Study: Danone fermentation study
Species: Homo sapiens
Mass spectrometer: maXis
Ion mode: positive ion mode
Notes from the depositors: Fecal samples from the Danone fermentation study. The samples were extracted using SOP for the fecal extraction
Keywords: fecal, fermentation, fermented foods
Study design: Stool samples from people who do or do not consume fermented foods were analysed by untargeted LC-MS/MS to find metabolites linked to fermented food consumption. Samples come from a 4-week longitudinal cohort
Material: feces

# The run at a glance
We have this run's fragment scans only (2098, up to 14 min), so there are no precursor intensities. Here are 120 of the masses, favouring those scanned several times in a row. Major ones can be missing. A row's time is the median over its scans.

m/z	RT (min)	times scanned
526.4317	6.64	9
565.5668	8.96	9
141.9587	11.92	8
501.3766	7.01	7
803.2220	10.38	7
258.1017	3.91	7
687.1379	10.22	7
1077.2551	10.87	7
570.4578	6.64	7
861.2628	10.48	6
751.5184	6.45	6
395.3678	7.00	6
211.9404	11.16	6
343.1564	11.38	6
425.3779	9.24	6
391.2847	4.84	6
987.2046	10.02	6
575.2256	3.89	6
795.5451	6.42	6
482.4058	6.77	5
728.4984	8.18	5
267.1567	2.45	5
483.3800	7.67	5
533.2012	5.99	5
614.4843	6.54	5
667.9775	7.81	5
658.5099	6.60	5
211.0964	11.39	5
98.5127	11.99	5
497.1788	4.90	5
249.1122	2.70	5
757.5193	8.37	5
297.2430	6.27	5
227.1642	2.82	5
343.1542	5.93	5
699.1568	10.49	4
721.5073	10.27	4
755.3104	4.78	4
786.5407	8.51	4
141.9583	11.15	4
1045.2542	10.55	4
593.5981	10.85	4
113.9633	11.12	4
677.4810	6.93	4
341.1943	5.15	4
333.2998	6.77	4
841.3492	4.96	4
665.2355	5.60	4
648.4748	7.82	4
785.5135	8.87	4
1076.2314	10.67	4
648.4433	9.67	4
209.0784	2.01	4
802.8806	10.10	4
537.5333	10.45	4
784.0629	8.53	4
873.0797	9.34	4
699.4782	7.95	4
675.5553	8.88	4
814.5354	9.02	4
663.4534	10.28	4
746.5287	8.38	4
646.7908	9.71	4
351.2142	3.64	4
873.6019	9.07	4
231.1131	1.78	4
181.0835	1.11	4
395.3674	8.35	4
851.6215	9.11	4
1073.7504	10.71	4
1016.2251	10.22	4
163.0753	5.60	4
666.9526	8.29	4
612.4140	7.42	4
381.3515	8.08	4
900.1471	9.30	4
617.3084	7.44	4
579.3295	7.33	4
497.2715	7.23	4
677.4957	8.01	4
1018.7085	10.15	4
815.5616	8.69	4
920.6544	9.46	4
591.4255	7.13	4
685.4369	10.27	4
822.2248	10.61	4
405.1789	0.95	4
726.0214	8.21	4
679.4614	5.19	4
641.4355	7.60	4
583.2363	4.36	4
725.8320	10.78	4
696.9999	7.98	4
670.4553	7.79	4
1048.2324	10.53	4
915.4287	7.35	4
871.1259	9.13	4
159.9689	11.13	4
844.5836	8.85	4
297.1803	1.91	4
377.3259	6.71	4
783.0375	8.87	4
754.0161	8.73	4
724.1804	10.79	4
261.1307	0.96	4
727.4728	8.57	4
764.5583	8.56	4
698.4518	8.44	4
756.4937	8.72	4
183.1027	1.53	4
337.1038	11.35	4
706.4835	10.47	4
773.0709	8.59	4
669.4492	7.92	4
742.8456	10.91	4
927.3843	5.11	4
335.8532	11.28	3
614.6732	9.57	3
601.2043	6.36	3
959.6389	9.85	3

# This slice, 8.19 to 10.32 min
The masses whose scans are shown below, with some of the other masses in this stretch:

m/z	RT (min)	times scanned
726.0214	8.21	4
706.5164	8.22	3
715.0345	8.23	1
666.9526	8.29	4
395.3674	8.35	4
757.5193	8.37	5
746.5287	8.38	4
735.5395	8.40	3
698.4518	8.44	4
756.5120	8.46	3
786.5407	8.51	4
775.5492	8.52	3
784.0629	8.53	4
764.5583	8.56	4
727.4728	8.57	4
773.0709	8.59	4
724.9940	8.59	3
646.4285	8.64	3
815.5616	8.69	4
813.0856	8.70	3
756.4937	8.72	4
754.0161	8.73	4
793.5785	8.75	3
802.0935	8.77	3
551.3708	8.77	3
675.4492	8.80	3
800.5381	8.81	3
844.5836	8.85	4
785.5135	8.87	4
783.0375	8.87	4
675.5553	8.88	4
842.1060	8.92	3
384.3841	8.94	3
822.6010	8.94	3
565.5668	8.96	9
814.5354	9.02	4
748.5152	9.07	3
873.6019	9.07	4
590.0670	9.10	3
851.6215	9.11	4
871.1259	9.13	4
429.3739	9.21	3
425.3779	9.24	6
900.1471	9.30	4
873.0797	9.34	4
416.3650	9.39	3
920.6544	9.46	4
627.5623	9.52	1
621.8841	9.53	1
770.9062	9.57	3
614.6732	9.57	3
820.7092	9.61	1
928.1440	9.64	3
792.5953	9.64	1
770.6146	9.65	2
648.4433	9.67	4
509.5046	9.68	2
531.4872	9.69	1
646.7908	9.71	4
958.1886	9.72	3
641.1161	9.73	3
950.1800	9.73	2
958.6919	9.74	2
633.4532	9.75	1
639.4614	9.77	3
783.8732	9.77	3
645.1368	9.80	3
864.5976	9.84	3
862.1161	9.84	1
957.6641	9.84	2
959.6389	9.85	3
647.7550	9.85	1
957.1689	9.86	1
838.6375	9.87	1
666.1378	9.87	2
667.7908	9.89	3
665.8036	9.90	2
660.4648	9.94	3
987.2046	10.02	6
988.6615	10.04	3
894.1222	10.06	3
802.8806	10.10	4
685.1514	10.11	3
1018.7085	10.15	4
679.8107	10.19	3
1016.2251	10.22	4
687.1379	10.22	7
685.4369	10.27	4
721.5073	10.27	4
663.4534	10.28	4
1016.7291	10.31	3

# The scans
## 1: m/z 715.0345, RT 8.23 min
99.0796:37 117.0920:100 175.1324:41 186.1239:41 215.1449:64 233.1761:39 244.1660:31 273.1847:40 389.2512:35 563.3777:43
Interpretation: No formula scored well. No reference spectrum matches.

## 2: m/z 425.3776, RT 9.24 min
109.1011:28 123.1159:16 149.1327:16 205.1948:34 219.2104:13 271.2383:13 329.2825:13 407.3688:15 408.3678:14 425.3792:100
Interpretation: Composition C30H49O+; not identified further.
Ranked candidates:
- Protopanaxadiol, CC(C)=CCCC(C)(O)C1CCC2(C)C1C(O)CC1C3(C)CCC(O)C(C)(C)C3CCC12C as [M+H-2H2O]+ 8%
- Arnidiol, C=C1CCC2(C)C(O)CC3(C)C(CCC4C5(C)CCC(O)C(C)(C)C5CCC43C)C2C1C as [M+H-H2O]+ 4%
- Betulin, C=C(C)C1CCC2(CO)CCC3(C)C(CCC4C5(C)CCC(O)C(C)(C)C5CCC43C)C12 as [M+H-H2O]+ 4%
- not listed 84%
Annotated peaks:
- m/z 425.3792 precursor
- m/z 407.3688 C30H47+ loss of H2O
- m/z 329.2825 C23H37O+ loss of C7H12
- m/z 219.2104 C16H27+
- m/z 205.1948 C15H25+
- m/z 149.1327 C11H17+
- m/z 123.1159 C9H15+
- m/z 109.1011 C8H13+

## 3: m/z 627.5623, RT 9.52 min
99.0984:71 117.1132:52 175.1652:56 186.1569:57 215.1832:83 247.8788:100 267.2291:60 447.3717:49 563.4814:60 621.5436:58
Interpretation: Small ions: 117.1132 C4H13N4+. No formula scored well. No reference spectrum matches.

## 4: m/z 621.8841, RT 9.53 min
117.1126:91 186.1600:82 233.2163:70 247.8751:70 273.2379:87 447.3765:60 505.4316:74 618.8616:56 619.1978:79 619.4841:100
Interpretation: Small ions: 117.1126 C4H13N4+. No formula scored well. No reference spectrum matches.

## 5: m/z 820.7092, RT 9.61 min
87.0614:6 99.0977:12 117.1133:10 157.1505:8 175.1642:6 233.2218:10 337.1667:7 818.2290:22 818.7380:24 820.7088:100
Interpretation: Small ions: 117.1133 C4H13N4+. No formula scored well. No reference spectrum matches.

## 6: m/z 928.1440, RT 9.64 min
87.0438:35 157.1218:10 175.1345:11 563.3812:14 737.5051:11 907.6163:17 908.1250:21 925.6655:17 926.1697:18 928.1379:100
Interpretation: Small ions: 87.0438 C4H7O2+. No formula scored well. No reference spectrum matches.

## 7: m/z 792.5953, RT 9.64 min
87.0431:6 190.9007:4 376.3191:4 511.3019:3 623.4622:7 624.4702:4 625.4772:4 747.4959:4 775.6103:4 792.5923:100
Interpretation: Best ion formula, uncertain: C44H83NNaO9+. This ion alone may not settle the call.

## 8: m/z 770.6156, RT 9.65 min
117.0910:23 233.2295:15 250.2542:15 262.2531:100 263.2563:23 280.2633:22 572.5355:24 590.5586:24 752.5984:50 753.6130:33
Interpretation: C44H84NO9+; most likely C44H83NO9 as [M+H]+. No structure assigned.
Annotated peaks:
- m/z 753.6130 C44H83NO8+•
- m/z 752.5984 C44H82NO8+ loss of H2O
- m/z 280.2633 C18H34NO+
- m/z 262.2531 C18H32N+
- m/z 117.0910 C6H13O2+

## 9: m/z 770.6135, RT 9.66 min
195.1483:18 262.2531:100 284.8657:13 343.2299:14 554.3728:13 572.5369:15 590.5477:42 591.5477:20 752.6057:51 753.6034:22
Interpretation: C44H84NO9+; most likely C44H83NO9 as [M+H]+. No structure assigned.
Annotated peaks:
- m/z 752.6057 C44H82NO8+ loss of H2O
- m/z 591.5477 C42H71O+
- m/z 590.5477 C38H72NO3+
- m/z 343.2299 C25H29N+•
- m/z 262.2531 C18H32N+

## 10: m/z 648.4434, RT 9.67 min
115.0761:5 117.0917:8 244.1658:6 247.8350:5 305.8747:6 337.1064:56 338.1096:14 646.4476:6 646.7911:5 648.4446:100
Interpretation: Small ions: 117.0917 C6H13O2+, 115.0761 C6H11O2+. No formula scored well. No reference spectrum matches.

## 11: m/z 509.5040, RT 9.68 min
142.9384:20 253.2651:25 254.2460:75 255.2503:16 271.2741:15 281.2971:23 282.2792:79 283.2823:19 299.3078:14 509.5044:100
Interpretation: [M+H]+ of C32H64N2O2; a weak lead is N-[2-(tetradecanoylamino)ethyl]hexadecanamide, CCCCCCCCCCCCCCCC(=O)NCCNC(=O)CCCCCCCCCCCCC or something close to it. A better scan would help confirm this.
Annotated peaks:
- m/z 509.5044 precursor
- m/z 282.2792 C18H36NO+
- m/z 271.2741 C16H35N2O+
- m/z 254.2460 C16H32NO+

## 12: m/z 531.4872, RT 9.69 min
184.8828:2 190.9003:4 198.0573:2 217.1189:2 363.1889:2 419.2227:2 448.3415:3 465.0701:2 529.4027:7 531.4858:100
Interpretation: Elutes with scan 11, and together they fit one molecule, C32H64N2O2, as [M+H]+ there and [M+Na]+ here. So this ion is probably C32H64N2NaO2+.

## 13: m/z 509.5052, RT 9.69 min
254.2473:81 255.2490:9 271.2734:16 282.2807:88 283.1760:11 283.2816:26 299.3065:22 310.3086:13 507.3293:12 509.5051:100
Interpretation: Best ion formula, uncertain: C32H65N2O2+.

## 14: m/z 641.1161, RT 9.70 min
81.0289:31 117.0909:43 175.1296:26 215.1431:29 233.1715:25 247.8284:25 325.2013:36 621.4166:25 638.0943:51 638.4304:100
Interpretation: Best ion formula, uncertain: C30H25O16+. A better scan would help confirm this. Some main peaks are unassigned, so the spectrum may be mixed.

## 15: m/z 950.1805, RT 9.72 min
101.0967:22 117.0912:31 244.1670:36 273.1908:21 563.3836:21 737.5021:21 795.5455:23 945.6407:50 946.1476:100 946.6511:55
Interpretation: Small ions: 117.0912 C6H13O2+, 101.0967 C6H13O+. No formula scored well. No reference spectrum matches.

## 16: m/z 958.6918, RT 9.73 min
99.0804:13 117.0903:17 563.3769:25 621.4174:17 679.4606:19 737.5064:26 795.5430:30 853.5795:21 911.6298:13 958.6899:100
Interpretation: Small ions: 99.0804 C6H11O+. No formula scored well. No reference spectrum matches.

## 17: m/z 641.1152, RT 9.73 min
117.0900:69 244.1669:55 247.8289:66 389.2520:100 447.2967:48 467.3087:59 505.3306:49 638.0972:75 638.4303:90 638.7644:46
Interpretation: Best ion formula, uncertain: C30H25O16+. A better scan would help confirm this. Some main peaks are unassigned, so the spectrum may be mixed.

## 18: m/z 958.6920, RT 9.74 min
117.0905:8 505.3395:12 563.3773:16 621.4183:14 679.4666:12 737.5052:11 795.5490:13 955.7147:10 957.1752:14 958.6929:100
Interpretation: No formula scored well. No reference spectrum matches.

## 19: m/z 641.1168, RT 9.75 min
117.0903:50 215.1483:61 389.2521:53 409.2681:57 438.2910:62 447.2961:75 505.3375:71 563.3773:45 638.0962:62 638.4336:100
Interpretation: Best ion formula, uncertain: C30H25O16+. A better scan would help confirm this. Some main peaks are unassigned, so the spectrum may be mixed.

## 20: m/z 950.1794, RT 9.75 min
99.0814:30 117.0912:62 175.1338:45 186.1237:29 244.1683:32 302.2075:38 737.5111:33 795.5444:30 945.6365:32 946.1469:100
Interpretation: Small ions: 117.0912 C6H13O2+. No formula scored well. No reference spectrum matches.

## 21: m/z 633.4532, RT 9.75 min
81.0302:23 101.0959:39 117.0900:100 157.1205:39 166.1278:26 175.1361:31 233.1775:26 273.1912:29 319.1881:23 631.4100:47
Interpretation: No formula scored well. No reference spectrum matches.

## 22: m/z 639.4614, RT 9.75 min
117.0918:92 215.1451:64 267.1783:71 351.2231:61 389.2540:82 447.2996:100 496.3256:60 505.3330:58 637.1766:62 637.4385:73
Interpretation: Small ions: 117.0918 C6H13O2+. No formula scored well. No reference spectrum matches.

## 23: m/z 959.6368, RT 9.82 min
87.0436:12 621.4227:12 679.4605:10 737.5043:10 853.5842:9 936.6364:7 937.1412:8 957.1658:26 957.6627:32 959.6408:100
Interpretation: Small ions: 87.0436 C4H7O2+. No formula scored well. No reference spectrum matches.

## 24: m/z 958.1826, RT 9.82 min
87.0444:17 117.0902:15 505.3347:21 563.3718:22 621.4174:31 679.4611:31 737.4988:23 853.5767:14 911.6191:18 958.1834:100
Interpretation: Small ions: 87.0444 C4H7O2+. No formula scored well. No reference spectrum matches.

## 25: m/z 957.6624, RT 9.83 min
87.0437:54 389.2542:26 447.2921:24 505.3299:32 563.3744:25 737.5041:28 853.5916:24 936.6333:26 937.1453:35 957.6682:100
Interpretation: Small ions: 87.0437 C4H7O2+. No formula scored well. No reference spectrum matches.

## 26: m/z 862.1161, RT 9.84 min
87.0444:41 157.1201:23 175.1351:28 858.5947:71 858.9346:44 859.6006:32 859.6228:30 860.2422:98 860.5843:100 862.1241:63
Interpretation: Small ions: 87.0444 C4H7O2+. No formula scored well. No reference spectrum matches.

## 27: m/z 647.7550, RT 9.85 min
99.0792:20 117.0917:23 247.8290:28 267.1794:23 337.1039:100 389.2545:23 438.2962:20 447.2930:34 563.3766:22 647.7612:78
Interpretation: Small ions: 117.0917 C6H13O2+. No formula scored well. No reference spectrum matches.

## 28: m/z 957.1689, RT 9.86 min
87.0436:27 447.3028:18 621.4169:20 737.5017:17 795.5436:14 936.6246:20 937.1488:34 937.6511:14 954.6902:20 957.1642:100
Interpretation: Small ions: 87.0436 C4H7O2+. No formula scored well. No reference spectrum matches.

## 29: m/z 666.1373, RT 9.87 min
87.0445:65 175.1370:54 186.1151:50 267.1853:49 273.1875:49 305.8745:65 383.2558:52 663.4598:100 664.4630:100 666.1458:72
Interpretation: Likely inorganic or metal-containing ion. A better scan would help confirm this.

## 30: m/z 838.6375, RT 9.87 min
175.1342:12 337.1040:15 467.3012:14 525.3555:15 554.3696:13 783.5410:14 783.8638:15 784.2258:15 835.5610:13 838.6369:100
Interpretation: Composition C46H89NNaO10+; not identified further. This ion alone may not settle the call.

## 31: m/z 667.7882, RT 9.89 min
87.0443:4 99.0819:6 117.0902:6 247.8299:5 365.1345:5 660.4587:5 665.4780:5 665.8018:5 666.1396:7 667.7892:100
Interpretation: Likely inorganic or metal-containing ion. A better scan would help confirm this.

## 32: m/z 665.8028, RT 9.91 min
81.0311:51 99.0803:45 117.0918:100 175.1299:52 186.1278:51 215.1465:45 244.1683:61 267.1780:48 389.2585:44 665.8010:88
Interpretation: Likely inorganic or metal-containing ion. A better scan would help confirm this.

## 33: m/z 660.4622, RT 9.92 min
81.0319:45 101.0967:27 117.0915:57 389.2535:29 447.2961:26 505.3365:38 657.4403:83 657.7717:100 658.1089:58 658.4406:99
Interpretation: Small ions: 117.0915 C6H13O2+, 101.0967 C6H13O+. No formula scored well. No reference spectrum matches.

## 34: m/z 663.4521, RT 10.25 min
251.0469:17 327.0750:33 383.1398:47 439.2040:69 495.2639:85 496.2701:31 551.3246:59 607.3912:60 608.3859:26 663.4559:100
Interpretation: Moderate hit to Tris(2,4-di-tert-butylphenyl)phosphate, CC(C)(C)c1ccc(OP(=O)(Oc2ccc(C(C)(C)C)cc2C(C)(C)C)Oc2ccc(C(C)(C)C)cc2C(C)(C)C)c(C(C)(C)C)c1; C42H63O4P as [M+H]+. The formula is firmer than the structure.
Annotated peaks:
- m/z 663.4559 precursor
- m/z 607.3912 C38H56O4P+ loss of C4H8
- m/z 551.3246 C34H48O4P+
- m/z 495.2639 C30H40O4P+
- m/z 439.2040 C26H32O4P+
- m/z 383.1398 C22H24O4P+

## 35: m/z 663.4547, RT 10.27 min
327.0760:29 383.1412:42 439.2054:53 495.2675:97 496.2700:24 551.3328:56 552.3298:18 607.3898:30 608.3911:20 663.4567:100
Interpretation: [M+H]+, C42H63O4P, CC(C)(C)c1ccc(OP(=O)(Oc2ccc(C(C)(C)C)cc2C(C)(C)C)Oc2ccc(C(C)(C)C)cc2C(C)(C)C)c(C(C)(C)C)c1, Tris(2,4-di-tert-butylphenyl)phosphate [level 2].
Annotated peaks:
- m/z 663.4567 precursor
- m/z 607.3898 C38H56O4P+ loss of C4H8
- m/z 495.2675 C30H40O4P+
- m/z 383.1412 C22H24O4P+
- m/z 327.0760 C18H16O4P+

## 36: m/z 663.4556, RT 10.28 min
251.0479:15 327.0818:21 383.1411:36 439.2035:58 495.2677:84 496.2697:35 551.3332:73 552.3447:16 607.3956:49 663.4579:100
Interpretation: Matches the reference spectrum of Tris(2,4-di-tert-butylphenyl)phosphate. Formula C42H63O4P, ion [M+H]+, structure CC(C)(C)c1ccc(OP(=O)(Oc2ccc(C(C)(C)C)cc2C(C)(C)C)Oc2ccc(C(C)(C)C)cc2C(C)(C)C)c(C(C)(C)C)c1.
Annotated peaks:
- m/z 663.4579 precursor
- m/z 495.2677 C30H40O4P+
- m/z 439.2035 C26H32O4P+
- m/z 383.1411 C22H24O4P+

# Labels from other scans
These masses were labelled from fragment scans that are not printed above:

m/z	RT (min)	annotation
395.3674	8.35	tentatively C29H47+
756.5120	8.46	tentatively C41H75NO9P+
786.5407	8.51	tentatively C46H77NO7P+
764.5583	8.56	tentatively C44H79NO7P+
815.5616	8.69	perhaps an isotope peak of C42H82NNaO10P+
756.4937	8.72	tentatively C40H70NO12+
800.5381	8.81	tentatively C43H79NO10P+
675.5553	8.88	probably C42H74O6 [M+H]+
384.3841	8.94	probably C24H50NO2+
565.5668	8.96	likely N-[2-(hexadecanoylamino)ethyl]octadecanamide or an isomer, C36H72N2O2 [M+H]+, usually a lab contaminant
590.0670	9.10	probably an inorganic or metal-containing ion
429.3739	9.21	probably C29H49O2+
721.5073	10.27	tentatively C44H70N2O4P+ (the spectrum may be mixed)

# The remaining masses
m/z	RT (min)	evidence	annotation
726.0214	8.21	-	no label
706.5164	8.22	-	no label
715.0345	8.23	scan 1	no label
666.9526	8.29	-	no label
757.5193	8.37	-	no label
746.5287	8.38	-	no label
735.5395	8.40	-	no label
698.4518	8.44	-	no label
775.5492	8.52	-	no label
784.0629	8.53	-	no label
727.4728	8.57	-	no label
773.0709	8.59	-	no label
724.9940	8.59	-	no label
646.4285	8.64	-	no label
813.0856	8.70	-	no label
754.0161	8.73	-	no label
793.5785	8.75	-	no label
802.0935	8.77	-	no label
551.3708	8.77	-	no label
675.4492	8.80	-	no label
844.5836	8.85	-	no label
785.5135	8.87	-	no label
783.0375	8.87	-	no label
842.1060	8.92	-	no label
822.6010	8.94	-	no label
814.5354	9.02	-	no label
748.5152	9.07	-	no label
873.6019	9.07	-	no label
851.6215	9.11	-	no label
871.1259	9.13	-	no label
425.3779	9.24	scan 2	C30H49O+
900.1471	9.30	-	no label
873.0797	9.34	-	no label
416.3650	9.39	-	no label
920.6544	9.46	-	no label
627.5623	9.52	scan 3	no label
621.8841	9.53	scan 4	no label
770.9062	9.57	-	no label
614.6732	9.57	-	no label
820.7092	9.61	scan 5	no label
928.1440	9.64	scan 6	no label
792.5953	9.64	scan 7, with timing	probably [M+Na]+ of the molecule that gives 770.6146 (C44H83NO9)
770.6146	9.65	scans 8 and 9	probably C44H83NO9 [M+H]+
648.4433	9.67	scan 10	no label
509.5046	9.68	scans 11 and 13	tentatively N-[2-(tetradecanoylamino)ethyl]hexadecanamide or an isomer, C32H64N2O2 [M+H]+, usually a lab contaminant
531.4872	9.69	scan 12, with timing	probably [M+Na]+ of the molecule that gives 509.5046 (C32H64N2O2), usually a lab contaminant
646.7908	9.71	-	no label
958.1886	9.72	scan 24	no label
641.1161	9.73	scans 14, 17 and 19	tentatively C30H25O16+ (the spectrum may be mixed)
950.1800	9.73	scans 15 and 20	no label
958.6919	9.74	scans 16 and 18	no label
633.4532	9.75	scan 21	no label
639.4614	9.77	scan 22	no label
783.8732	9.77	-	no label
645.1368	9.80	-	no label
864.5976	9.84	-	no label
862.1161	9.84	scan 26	no label
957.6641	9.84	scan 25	no label
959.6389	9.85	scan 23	no label
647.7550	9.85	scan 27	no label
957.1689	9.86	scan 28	no label
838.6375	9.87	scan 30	probably C46H89NNaO10+
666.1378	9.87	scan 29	probably an inorganic or metal-containing ion
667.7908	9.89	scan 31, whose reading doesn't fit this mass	no label
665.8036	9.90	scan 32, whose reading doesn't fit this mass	no label
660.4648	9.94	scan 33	no label
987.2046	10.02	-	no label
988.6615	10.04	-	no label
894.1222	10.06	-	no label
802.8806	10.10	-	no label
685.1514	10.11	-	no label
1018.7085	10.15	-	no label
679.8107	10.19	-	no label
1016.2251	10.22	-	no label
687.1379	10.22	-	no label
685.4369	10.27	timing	probably [M+Na]+ of the molecule that gives 663.4534 (putatively Tris(2,4-di-tert-butylphenyl)phosphate), usually a lab contaminant
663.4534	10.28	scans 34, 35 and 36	putatively Tris(2,4-di-tert-butylphenyl)phosphate, C42H63O4P [M+H]+, usually a lab contaminant
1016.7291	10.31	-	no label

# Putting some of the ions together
- At 9.65 min, 2 masses probably come from one molecule, C44H83NO9: 770.6146 [M+H]+ and 792.5953 [M+Na]+.
- At 9.68 min, 2 masses probably come from one molecule, tentatively N-[2-(tetradecanoylamino)ethyl]hexadecanamide or an isomer (C32H64N2O2), usually a lab contaminant: 509.5046 [M+H]+ and 531.4872 [M+Na]+.
- At 10.28 min, 2 masses probably come from one molecule, putatively Tris(2,4-di-tert-butylphenyl)phosphate (C42H63O4P), usually a lab contaminant: 663.4534 [M+H]+ and 685.4369 [M+Na]+.